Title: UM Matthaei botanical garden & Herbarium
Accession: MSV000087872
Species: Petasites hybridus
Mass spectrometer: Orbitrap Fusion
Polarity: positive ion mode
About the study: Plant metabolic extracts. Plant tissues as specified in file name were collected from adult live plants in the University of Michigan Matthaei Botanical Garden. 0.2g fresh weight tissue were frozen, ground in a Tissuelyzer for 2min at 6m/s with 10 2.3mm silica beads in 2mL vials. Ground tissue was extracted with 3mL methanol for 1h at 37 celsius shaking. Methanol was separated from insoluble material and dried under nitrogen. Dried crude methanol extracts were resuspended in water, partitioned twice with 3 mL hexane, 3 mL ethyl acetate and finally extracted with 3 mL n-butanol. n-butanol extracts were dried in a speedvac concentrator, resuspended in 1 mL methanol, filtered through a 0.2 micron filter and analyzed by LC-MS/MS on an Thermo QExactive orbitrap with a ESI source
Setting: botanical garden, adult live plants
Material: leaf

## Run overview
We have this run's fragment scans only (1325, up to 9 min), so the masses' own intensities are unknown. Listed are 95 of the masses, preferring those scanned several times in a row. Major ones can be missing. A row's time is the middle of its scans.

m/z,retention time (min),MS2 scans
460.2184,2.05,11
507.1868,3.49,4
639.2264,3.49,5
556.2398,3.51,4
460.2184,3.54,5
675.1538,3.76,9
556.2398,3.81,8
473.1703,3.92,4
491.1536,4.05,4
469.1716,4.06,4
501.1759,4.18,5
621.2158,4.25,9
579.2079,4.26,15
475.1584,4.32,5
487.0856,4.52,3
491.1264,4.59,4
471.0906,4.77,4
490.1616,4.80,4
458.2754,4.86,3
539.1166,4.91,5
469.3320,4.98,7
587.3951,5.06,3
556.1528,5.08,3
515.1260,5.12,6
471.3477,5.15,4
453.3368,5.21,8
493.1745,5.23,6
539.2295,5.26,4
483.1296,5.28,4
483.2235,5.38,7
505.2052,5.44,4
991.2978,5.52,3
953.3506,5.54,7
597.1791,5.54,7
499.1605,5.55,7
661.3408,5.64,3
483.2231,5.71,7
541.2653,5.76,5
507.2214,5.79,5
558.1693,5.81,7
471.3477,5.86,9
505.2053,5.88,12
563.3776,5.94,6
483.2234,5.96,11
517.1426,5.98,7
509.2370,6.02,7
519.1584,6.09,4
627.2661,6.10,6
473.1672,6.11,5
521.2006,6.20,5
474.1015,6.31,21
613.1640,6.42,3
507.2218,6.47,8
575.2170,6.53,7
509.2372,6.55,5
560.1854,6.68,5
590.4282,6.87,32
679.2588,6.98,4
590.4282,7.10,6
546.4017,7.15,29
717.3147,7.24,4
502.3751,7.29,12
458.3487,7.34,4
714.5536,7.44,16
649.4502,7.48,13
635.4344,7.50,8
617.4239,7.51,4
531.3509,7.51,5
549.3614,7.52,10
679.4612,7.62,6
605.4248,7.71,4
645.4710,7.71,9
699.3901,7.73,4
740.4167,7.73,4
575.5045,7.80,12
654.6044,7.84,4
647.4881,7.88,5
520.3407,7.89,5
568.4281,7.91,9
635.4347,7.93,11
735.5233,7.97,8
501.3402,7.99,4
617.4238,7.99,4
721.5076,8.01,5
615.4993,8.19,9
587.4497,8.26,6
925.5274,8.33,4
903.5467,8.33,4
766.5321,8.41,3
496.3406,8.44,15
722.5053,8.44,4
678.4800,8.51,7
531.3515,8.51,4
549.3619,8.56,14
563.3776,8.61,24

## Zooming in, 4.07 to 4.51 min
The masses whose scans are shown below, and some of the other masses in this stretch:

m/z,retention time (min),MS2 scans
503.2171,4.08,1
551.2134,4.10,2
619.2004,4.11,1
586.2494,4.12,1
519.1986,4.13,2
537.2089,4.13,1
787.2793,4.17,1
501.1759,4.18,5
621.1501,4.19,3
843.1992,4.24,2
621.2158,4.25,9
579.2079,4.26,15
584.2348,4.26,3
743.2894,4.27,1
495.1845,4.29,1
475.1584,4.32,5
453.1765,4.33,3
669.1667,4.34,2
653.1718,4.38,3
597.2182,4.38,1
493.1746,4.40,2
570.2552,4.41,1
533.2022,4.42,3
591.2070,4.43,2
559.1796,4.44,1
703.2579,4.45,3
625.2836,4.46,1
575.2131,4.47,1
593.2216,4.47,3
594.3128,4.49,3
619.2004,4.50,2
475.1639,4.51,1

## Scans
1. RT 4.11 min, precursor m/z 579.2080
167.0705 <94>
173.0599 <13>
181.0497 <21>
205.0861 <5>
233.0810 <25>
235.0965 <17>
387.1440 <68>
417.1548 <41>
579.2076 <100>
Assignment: Ion formula C28H35O13+; adduct and structure open. Likely class: Lignan glycosides.
Peak formulas, by exact mass: m/z 167.0705 C9H11O3+; m/z 173.0599 C11H9O2+; m/z 181.0497 C9H9O4+; m/z 205.0861 C12H13O3+; m/z 233.0810 C13H13O4+; m/z 235.0965 C13H15O4+; m/z 387.1440 C21H23O7+ loss of C7H12O6; m/z 417.1548 C22H25O8+ loss of C6H10O5; m/z 579.2076 precursor

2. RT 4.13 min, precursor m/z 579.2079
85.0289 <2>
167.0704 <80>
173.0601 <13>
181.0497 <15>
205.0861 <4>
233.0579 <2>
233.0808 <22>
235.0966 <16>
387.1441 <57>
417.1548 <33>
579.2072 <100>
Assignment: Ion formula C28H35O13+; adduct and structure open. Likely class: Lignan glycosides.
Peak formulas, by exact mass: m/z 167.0704 C9H11O3+; m/z 173.0601 C11H9O2+; m/z 181.0497 C9H9O4+; m/z 205.0861 C12H13O3+; m/z 233.0808 C13H13O4+; m/z 235.0966 C13H15O4+; m/z 387.1441 C21H23O7+ loss of C7H12O6; m/z 417.1548 C22H25O8+ loss of C6H10O5; m/z 579.2072 precursor

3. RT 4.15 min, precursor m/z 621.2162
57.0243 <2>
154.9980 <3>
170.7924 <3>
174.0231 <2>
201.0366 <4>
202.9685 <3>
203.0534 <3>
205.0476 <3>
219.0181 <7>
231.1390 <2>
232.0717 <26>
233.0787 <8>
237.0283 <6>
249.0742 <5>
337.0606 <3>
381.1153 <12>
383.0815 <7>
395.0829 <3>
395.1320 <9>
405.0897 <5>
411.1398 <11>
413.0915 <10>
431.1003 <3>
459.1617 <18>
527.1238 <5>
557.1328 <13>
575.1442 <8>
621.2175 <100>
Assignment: Tentatively COc1cc(C=CCO)cc(OC)c1OC(CO)C(O)c1cc(OC)c(OC2OC(CO)C(O)C(O)C2O)c(OC)c1 or a related isomer (C28H38O14, [M+Na]+).
Structure candidates for C28H38O14 [M+Na]+, most likely first: 15% COc1cc(C=CCO)cc(OC)c1OC(CO)C(O)c1cc(OC)c(OC2OC(CO)C(O)C(O)C2O)c(OC)c1; 7% COc1cc(C(O)C(COC2OC(CO)C(O)C(O)C2O)Oc2c(OC)cc(C=CCO)cc2OC)cc(OC)c1O; 4% COc1cc(OC(CO)C(O)c2cc(OC)c(OC3OC(CO)C(O)C(O)C3O)c(OC)c2)c(OC)cc1C=CCO; 74% other
Peak formulas, by exact mass: m/z 201.0366 C6H10NaO6+; m/z 203.0534 C6H12NaO6+; m/z 205.0476 C9H10NaO4+; m/z 231.1390 C15H19O2+; m/z 232.0717 C11H13NaO4+•; m/z 233.0787 C11H14NaO4+; m/z 249.0742 C11H14NaO5+; m/z 381.1153 C16H22NaO9+; m/z 395.0829 C14H19O13+; m/z 395.1320 C17H24NaO9+; m/z 413.0915 C12H22NaO14+; m/z 621.2175 precursor

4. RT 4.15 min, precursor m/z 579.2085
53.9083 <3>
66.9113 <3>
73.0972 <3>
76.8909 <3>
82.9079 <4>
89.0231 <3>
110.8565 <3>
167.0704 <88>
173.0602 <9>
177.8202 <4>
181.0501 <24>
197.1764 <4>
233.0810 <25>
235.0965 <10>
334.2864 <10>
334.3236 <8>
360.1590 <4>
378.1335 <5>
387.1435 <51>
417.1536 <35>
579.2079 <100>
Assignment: Ion formula C28H35O13+; adduct and structure open. Likely class: Lignan glycosides.
Structure candidates for C28H36O14 [M+H-H2O]+, most likely first: 15% COc1cc(C2OCC3(OC4OC(CO)C(O)C(O)C4O)C(c4cc(OC)c(O)c(OC)c4)OCC23)cc(OC)c1O; 85% other
Peak formulas, by exact mass: m/z 167.0704 C9H11O3+; m/z 173.0602 C11H9O2+; m/z 181.0501 C9H9O4+; m/z 233.0810 C13H13O4+; m/z 235.0965 C13H15O4+; m/z 387.1435 C21H23O7+ loss of C7H12O6; m/z 579.2079 precursor

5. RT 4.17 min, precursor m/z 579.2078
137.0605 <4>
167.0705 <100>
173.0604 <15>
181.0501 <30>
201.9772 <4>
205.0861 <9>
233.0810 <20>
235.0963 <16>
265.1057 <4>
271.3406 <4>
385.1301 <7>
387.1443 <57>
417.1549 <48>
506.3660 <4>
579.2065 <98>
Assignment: Ion formula C28H35O13+; adduct and structure open. Likely class: Lignan glycosides.
Peak formulas, by exact mass: m/z 167.0705 C9H11O3+; m/z 173.0604 C11H9O2+; m/z 181.0501 C9H9O4+; m/z 205.0861 C12H13O3+; m/z 233.0810 C13H13O4+; m/z 235.0963 C13H15O4+; m/z 385.1301 C21H21O7+ loss of C7H14O6; m/z 387.1443 C21H23O7+ loss of C7H12O6; m/z 417.1549 C22H25O8+ loss of C6H10O5; m/z 579.2065 precursor

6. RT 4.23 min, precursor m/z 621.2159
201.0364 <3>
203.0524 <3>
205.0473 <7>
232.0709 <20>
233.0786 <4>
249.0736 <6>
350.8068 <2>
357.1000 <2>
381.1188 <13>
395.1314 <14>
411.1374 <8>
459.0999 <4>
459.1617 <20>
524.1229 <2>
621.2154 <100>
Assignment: Ion C28H38NaO14+, likely [M+Na]+ of C28H38O14; structure open. Likely class: Lignan glycosides.
Structure candidates for C28H38O14 [M+Na]+, most likely first: 44% COc1cc(C=CCO)cc(OC)c1OC(CO)C(O)c1cc(OC)c(OC2OC(CO)C(O)C(O)C2O)c(OC)c1; 4% COc1cc(C(O)C(COC2OC(CO)C(O)C(O)C2O)Oc2c(OC)cc(CC=CO)cc2OC)cc(OC)c1O; 4% COc1cc(OC(CO)C(O)c2cc(OC)c(OC3OC(CO)C(O)C(O)C3O)c(OC)c2)c(OC)cc1C=CCO; 48% other
Peak formulas, by exact mass: m/z 201.0364 C6H10NaO6+; m/z 203.0524 C6H12NaO6+; m/z 205.0473 C9H10NaO4+; m/z 232.0709 C11H13NaO4+•; m/z 233.0786 C11H14NaO4+; m/z 249.0736 C11H14NaO5+; m/z 357.1000 C10H22NaO12+; m/z 381.1188 C18H21O9+; m/z 395.1314 C17H24NaO9+; m/z 621.2154 precursor

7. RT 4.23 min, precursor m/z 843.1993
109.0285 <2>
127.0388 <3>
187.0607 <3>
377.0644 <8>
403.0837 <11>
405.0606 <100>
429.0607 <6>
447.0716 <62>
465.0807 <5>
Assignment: Best ion formula, uncertain: C39H39O21+.
Peak formulas, by exact mass: m/z 405.0606 C22H13O8+; m/z 429.0607 C24H13O8+; m/z 447.0716 C24H15O9+

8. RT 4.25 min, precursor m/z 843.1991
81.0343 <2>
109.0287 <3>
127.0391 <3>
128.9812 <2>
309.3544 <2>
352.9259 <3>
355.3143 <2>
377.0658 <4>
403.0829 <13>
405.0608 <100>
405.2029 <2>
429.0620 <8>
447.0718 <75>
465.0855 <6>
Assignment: Best ion formula, uncertain: C39H39O21+.
Peak formulas, by exact mass: m/z 403.0829 C23H15O7+; m/z 405.0608 C22H13O8+; m/z 429.0620 C24H13O8+; m/z 447.0718 C24H15O9+

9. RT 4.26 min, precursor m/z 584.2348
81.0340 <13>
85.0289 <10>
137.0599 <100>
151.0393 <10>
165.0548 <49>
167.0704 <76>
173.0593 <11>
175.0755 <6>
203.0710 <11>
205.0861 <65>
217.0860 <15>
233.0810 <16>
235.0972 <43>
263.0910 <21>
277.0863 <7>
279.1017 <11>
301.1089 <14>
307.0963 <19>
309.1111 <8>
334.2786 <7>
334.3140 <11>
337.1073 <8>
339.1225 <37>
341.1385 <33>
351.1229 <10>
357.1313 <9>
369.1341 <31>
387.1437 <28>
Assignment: Ion C27H38NO13+, likely [M+NH4]+ of C27H34O13; structure open. Likely class: Lignan glycosides.
Structure candidates for C27H34O13 [M+NH4]+, most likely first: 12% Fraxiresinol 1-O-glucoside, COc1cc(C2OCC3(OC4OC(CO)C(O)C(O)C4O)C(c4cc(OC)c(O)c(OC)c4)OCC23)ccc1O; 88% other
Peak formulas, by exact mass: m/z 81.0340 C5H5O+; m/z 85.0289 C4H5O2+; m/z 137.0599 C8H9O2+; m/z 151.0393 C8H7O3+; m/z 165.0548 C9H9O3+; m/z 167.0704 C9H11O3+; m/z 173.0593 C11H9O2+; m/z 175.0755 C11H11O2+; m/z 203.0710 C12H11O3+; m/z 205.0861 C12H13O3+; m/z 217.0860 C13H13O3+; m/z 233.0810 C13H13O4+; m/z 235.0972 C13H15O4+; m/z 263.0910 C14H15O5+; m/z 277.0863 C18H13O3+; m/z 279.1017 C18H15O3+; m/z 307.0963 C19H15O4+; m/z 341.1385 C20H21O5+; m/z 387.1437 C21H23O7+ loss of C6H15NO6

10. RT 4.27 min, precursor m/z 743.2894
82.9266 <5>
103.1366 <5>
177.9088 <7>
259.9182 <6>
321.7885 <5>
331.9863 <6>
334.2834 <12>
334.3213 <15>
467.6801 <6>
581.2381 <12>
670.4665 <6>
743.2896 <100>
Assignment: Best ion formula, uncertain: C36H48NaO15+.

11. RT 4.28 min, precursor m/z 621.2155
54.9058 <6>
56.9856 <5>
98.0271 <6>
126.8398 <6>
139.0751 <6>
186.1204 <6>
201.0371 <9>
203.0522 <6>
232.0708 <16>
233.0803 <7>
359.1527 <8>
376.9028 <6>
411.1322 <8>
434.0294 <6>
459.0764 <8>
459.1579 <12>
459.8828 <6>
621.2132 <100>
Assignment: Best ion formula, uncertain: C28H38NaO14+.

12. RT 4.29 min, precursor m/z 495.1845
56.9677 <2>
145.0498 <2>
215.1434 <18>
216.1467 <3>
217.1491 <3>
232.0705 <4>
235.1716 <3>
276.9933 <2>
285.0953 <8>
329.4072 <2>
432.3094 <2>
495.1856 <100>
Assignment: Best ion formula, uncertain: C22H32NaO11+.
Peak formulas, by exact mass: m/z 145.0498 C6H9O4+; m/z 215.1434 C15H19O+; m/z 232.0705 C11H13NaO4+•; m/z 285.0953 C11H18NaO7+; m/z 495.1856 precursor

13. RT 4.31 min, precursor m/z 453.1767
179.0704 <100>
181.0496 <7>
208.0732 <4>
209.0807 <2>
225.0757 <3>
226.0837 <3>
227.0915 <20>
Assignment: Best ion formula, uncertain: C22H29O10+.
Peak formulas, by exact mass: m/z 179.0704 C10H11O3+; m/z 181.0496 C9H9O4+; m/z 227.0915 C11H15O5+

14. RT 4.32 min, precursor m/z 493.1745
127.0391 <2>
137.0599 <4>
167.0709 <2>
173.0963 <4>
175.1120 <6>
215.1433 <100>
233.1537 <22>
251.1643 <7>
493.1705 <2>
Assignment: Best ion formula, uncertain: C21H33O11S+.
Peak formulas, by exact mass: m/z 137.0599 C8H9O2+; m/z 173.0963 C12H13O+; m/z 175.1120 C12H15O+; m/z 215.1433 C15H19O+; m/z 233.1537 C15H21O2+; m/z 251.1643 C15H23O3+; m/z 493.1705 precursor

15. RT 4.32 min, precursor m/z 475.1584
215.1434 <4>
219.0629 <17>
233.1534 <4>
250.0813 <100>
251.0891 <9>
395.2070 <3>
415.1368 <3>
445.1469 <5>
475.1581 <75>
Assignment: Ion C22H28NaO10+, likely [M+Na]+ of C22H28O10; structure open.
Structure candidates for C22H28O10 [M+Na]+, most likely first: 12% COc1cc(C(=O)C(CO)Oc2c(OC)cc(CC(O)CO)cc2OC)cc(OC)c1O (in silico); 88% other
Peak formulas, by exact mass: m/z 219.0629 C10H12NaO4+; m/z 250.0813 C11H15NaO5+•; m/z 251.0891 C11H16NaO5+; m/z 445.1469 C21H26NaO9+ loss of CH2O; m/z 475.1581 precursor

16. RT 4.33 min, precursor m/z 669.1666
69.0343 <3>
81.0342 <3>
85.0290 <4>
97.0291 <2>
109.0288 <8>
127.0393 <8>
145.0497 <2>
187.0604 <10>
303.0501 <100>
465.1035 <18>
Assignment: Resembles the [M+H]+ spectrum of Linocinamarin (O=c1c(OC2OC(CO)C(O)C(O)C2O)c(-c2ccc(O)cc2)oc2c(OC3OC(CO)C(O)C(O)C3O)c(O)cc(O)c12, m/z 627.1556); the precursor differs by +C2H2O. Ion C29H33O18+, neutral C29H32O18. Treat the relationship as a lead only.
Peak formulas, by exact mass: m/z 69.0343 C4H5O+; m/z 81.0342 C5H5O+; m/z 85.0290 C4H5O2+; m/z 97.0291 C5H5O2+; m/z 109.0288 C6H5O2+; m/z 127.0393 C6H7O3+; m/z 145.0497 C6H9O4+; m/z 187.0604 C8H11O5+; m/z 303.0501 C15H11O7+; m/z 465.1035 C21H21O12+

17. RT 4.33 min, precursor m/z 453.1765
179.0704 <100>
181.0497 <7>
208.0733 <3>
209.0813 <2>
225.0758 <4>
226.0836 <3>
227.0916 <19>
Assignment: Comes out with scan 15, and the two masses fit one molecule, C22H28O10, as [M+Na]+ there and [M+H]+ here. The ion is then C22H29O10+.
Peak formulas, by exact mass: m/z 179.0704 C10H11O3+; m/z 181.0497 C9H9O4+; m/z 225.0758 C11H13O5+; m/z 227.0916 C11H15O5+

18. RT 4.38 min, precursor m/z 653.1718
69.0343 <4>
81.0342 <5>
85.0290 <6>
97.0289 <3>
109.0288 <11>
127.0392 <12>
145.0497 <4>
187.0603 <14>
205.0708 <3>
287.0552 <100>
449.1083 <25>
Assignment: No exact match. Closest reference: kaempferol-3-O-hexoxyl-hexoside, O=c1c(OC2OC(COC3OC(CO)C(O)C(O)C3O)C(O)C(O)C2O)c(-c2ccc(O)cc2)oc2cc(O)cc(O)c12 ([M+H]+ 611.1607), shifted by +42.0106 (+C2H2O). Ion C29H33O17+, neutral C29H32O17. The formula is firmer than the structure.
Peak formulas, by exact mass: m/z 69.0343 C4H5O+; m/z 81.0342 C5H5O+; m/z 85.0290 C4H5O2+; m/z 97.0289 C5H5O2+; m/z 109.0288 C6H5O2+; m/z 127.0392 C6H7O3+; m/z 145.0497 C6H9O4+; m/z 187.0603 C8H11O5+; m/z 205.0708 C8H13O6+; m/z 287.0552 C15H11O6+; m/z 449.1083 C21H21O11+

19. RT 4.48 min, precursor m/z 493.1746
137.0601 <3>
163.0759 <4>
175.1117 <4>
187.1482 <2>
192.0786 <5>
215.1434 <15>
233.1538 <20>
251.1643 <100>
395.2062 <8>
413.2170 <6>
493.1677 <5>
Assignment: Ion C21H33O11S+, likely [M+H]+ of C21H32O11S; structure open. Likely class: Prenol lipids.
Peak formulas, by exact mass: m/z 215.1434 C15H19O+; m/z 233.1538 C15H21O2+; m/z 251.1643 C15H23O3+; m/z 395.2062 C21H31O7+ loss of H2O4S; m/z 413.2170 C21H33O8+ loss of SO3

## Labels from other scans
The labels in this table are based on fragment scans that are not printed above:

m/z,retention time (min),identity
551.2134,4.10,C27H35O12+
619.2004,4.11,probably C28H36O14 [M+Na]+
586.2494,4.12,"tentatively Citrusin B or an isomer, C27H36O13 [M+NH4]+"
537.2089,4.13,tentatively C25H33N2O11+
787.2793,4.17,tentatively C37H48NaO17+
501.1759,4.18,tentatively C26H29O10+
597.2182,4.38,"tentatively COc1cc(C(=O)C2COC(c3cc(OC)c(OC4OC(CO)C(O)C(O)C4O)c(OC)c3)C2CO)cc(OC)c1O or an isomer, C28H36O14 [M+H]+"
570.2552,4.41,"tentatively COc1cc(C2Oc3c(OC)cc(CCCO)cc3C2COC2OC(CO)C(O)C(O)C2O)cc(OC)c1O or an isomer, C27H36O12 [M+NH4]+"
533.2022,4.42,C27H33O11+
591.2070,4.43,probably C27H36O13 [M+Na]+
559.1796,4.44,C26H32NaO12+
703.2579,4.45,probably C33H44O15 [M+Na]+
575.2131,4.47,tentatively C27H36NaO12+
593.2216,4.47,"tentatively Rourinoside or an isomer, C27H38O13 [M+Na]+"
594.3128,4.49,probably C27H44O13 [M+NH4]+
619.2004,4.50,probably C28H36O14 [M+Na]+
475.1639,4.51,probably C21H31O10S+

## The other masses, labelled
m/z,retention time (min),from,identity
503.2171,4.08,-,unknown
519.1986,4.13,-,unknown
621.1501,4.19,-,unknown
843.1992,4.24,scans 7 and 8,tentatively C39H39O21+
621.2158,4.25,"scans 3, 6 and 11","tentatively COc1cc(C=CCO)cc(OC)c1OC(CO)C(O)c1cc(OC)c(OC2OC(CO)C(O)C(O)C2O)c(OC)c1 or an isomer, C28H38O14 [M+Na]+"
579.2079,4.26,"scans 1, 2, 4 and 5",C28H35O13+
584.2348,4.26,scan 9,probably C27H34O13 [M+NH4]+
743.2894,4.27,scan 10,tentatively C36H48NaO15+
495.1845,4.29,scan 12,tentatively C22H32NaO11+
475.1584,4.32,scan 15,probably C22H28O10 [M+Na]+
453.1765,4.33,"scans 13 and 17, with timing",probably [M+H]+ of the molecule that gives 475.1584 (C22H28O10)
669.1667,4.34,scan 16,probably C29H32O18 [M+H]+
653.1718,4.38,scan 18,probably C29H32O17 [M+H]+
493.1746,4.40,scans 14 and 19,probably C21H32O11S [M+H]+
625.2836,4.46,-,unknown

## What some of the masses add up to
- At 4.32 min, 2 masses probably come from one molecule, C22H28O10: 475.1584 [M+Na]+ and 453.1765 [M+H]+.